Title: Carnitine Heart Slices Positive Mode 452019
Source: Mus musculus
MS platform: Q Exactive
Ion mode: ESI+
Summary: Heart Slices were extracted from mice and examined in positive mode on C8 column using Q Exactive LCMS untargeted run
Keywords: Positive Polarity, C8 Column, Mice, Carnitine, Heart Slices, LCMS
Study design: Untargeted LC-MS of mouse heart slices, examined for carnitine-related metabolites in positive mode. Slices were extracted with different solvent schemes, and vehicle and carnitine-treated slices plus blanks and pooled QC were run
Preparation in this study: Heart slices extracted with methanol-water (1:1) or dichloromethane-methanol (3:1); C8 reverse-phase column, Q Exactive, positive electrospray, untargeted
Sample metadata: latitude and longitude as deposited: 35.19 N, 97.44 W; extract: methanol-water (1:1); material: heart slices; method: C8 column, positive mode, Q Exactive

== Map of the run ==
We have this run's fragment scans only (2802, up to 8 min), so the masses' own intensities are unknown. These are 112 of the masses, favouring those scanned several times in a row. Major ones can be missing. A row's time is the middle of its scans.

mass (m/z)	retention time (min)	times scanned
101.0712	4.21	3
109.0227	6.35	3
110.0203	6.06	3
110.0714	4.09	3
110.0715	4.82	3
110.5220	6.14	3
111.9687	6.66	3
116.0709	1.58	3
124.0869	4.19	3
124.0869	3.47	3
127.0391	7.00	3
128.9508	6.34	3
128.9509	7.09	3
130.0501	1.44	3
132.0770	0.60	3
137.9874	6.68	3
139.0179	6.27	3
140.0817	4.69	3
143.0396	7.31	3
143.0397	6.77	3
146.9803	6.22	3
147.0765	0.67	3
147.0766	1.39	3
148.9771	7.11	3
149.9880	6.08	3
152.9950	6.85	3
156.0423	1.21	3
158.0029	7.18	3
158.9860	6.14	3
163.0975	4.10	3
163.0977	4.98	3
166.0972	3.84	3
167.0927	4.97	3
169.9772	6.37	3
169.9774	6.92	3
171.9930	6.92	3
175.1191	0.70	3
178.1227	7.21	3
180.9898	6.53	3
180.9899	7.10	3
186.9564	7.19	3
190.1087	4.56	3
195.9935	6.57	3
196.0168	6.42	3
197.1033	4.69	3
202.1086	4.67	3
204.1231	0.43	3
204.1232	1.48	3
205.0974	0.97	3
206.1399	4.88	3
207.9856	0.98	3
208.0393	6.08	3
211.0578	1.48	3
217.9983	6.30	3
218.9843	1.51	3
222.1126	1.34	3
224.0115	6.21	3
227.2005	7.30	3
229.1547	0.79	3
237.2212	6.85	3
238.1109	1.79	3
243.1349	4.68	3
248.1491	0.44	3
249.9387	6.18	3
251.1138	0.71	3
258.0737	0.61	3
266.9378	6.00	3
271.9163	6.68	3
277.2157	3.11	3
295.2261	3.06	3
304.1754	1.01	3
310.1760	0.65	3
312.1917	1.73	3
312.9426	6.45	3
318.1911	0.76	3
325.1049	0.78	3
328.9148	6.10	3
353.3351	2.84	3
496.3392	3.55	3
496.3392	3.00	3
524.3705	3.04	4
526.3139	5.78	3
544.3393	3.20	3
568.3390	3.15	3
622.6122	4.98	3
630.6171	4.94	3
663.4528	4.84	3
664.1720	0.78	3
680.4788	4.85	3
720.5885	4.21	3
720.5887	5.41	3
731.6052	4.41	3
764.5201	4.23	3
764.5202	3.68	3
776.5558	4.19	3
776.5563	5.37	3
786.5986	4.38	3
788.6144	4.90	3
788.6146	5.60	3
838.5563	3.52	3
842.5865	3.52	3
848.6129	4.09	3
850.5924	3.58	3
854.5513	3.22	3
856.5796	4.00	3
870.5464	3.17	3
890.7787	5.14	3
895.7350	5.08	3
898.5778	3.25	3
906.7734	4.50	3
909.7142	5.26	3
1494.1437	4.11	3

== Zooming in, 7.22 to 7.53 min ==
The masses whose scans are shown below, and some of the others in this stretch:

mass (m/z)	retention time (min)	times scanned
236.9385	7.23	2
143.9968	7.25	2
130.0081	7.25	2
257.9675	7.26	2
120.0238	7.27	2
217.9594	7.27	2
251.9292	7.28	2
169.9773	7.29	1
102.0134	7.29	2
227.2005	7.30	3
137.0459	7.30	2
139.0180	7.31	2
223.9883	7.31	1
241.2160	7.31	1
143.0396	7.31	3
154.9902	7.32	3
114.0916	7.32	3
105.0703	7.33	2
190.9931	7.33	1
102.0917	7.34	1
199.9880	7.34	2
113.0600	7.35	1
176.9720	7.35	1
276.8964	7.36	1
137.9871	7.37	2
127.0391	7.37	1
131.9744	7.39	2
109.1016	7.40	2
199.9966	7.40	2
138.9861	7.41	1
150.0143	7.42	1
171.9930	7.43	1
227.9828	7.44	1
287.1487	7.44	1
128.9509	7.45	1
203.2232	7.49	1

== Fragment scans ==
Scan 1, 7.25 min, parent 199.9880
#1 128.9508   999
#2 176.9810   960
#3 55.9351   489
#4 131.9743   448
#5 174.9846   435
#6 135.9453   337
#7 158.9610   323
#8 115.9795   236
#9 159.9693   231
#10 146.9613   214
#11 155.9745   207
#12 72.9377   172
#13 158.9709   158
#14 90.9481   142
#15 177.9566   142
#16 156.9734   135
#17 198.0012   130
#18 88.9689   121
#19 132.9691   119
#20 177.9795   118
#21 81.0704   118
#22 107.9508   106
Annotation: Likely inorganic or metal-containing ion. Estimated probability 0.80.

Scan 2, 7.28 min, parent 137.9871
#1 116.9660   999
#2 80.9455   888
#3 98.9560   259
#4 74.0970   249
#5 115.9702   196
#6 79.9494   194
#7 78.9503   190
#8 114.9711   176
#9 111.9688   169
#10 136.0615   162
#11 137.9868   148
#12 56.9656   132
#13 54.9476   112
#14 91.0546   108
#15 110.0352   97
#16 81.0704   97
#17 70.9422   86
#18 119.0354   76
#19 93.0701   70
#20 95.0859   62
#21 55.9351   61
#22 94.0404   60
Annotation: Likely inorganic or metal-containing ion. This scan alone may not settle the call. Estimated probability 0.78.

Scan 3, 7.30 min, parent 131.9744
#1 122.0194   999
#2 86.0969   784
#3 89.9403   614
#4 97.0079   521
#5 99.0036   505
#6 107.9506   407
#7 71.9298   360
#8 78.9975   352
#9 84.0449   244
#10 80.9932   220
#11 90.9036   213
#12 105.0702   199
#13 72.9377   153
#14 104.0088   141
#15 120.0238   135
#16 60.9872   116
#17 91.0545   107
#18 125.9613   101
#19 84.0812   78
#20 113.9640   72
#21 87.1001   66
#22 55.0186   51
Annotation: Likely inorganic or metal-containing ion. This scan alone may not settle the call. Estimated probability 0.78.

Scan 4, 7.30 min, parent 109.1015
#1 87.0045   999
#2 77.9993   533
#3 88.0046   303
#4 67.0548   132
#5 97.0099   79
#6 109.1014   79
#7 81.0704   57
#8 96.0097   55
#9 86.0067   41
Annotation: Tentative composition C8H13+. May be an in-source fragment. Much of the strong signal is not assigned to this ion.

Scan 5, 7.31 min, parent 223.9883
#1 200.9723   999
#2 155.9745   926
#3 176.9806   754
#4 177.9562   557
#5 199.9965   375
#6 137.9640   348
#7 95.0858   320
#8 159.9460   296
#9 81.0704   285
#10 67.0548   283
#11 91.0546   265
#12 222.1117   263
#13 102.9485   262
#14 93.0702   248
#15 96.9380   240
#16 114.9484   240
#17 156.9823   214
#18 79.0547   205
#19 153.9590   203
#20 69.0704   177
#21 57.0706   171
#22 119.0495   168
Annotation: Likely inorganic or metal-containing ion. Estimated probability 0.80.

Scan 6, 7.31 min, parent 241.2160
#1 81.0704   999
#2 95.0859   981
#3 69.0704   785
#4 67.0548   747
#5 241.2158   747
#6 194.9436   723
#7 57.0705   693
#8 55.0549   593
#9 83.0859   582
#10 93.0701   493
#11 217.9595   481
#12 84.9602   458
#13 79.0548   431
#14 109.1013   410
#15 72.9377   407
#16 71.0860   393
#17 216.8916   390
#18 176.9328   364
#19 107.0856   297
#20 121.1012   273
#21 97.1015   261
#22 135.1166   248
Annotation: Tentatively the lipid FA 15:1 (C15H28O2, [M+H]+). Estimated probability 0.58.
Peaks:
241.2158 = C15H29O2+ precursor
121.1012 = C9H13+
109.1013 = C8H13+ (C7H16O2 lost)
107.0856 = C8H11+
97.1015 = C7H13+ (C8H16O2 lost)
95.0859 = C7H11+ (C8H18O2 lost)
93.0701 = C7H9+
83.0859 = C6H11+ (C9H18O2 lost)
81.0704 = C6H9+ (C9H20O2 lost)
79.0548 = C6H7+
71.0860 = C5H11+ (C10H18O2 lost)
69.0704 = C5H9+ (C10H20O2 lost)
67.0548 = C5H7+ (C10H22O2 lost)
57.0705 = C4H9+ (C11H20O2 lost)
55.0549 = C4H7+ (C11H22O2 lost)

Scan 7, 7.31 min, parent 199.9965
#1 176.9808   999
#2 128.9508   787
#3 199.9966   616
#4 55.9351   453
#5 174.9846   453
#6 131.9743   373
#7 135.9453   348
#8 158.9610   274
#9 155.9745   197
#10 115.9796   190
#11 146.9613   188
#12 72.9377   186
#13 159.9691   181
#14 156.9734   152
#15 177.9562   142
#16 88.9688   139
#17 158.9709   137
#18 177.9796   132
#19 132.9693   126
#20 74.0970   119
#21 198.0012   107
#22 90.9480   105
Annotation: Likely inorganic or metal-containing ion. Estimated probability 0.80.

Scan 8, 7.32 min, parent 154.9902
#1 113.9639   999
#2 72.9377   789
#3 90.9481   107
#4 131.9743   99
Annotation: Likely inorganic or metal-containing ion. Estimated probability 0.80.

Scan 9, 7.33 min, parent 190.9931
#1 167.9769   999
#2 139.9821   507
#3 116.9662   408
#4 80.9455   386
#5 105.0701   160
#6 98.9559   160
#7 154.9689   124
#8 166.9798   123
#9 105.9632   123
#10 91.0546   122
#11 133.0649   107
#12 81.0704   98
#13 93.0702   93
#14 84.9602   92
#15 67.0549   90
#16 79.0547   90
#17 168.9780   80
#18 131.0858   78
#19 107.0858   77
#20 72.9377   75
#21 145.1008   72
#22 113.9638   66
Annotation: Likely inorganic or metal-containing ion. Estimated probability 0.80.

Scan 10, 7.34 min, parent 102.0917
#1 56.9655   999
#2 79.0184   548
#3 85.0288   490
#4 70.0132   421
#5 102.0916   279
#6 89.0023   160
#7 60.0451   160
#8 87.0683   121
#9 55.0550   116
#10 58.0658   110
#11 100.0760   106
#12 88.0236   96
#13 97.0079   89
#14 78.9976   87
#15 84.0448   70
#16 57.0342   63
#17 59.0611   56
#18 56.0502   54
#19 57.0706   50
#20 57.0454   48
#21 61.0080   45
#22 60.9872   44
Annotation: Tentative composition C5H12NO+. Much of the strong signal is not assigned to this ion.

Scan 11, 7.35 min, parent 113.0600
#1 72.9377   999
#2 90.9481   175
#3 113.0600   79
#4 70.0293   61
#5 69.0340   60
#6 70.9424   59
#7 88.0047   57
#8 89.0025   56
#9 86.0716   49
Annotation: Tentative composition C6H9O2+. May be an in-source fragment. Much of the strong signal is not assigned to this ion.

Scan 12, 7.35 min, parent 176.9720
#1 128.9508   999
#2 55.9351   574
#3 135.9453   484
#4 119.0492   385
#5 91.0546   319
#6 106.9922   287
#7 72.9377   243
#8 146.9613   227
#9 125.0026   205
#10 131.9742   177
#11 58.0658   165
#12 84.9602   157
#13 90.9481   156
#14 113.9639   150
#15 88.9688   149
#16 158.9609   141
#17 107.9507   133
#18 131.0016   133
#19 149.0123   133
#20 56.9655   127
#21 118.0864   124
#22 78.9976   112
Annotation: Likely inorganic or metal-containing ion. Estimated probability 0.80.

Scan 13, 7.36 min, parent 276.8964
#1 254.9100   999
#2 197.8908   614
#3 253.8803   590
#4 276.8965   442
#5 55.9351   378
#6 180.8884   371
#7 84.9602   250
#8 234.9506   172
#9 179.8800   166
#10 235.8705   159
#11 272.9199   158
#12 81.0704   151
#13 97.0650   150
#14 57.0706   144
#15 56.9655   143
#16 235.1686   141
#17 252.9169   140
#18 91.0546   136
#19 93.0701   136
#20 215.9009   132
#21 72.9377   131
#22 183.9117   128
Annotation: Likely inorganic or metal-containing ion. Estimated probability 0.80.

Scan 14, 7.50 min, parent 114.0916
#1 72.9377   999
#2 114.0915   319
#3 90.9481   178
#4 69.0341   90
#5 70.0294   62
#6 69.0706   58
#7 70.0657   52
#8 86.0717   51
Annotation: Tentative composition C6H12NO+. Much of the strong signal is not assigned to this ion.

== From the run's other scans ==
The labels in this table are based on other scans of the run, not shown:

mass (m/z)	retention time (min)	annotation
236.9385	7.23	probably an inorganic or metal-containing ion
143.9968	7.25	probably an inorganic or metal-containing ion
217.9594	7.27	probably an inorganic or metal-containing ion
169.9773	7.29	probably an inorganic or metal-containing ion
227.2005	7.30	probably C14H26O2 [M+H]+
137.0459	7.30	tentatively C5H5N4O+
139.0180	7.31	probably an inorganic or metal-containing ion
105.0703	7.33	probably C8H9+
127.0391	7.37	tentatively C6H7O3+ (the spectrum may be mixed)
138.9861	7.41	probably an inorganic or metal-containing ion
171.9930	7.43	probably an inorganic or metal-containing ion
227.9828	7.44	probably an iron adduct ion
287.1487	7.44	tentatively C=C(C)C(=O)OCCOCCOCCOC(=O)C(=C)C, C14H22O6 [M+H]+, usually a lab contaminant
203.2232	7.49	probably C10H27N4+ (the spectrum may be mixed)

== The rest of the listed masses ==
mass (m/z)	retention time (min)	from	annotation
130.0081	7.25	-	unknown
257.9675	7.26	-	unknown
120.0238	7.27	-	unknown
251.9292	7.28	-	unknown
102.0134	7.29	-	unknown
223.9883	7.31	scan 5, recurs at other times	probably an inorganic or metal-containing ion (perhaps background, or a peak's tail)
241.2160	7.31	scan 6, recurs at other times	tentatively FA 15:1, C15H28O2 [M+H]+ (perhaps background, or a peak's tail)
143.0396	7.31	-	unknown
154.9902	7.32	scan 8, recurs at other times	probably an inorganic or metal-containing ion (perhaps background, or a peak's tail)
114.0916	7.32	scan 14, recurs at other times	tentatively C6H12NO+ (the spectrum may be mixed) (perhaps background, or a peak's tail)
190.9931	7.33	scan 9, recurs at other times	probably an inorganic or metal-containing ion (perhaps background, or a peak's tail)
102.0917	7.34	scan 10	tentatively C5H12NO+ (the spectrum may be mixed)
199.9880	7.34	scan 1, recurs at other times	probably an inorganic or metal-containing ion (perhaps background, or a peak's tail)
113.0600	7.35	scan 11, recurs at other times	tentatively C6H9O2+ (the spectrum may be mixed) (perhaps background, or a peak's tail)
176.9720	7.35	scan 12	probably an inorganic or metal-containing ion
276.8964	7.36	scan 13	probably an inorganic or metal-containing ion
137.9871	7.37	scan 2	probably an inorganic or metal-containing ion
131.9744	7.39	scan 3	probably an inorganic or metal-containing ion
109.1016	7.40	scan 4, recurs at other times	tentatively C8H13+ (the spectrum may be mixed) (perhaps background, or a peak's tail)
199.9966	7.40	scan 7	probably an inorganic or metal-containing ion
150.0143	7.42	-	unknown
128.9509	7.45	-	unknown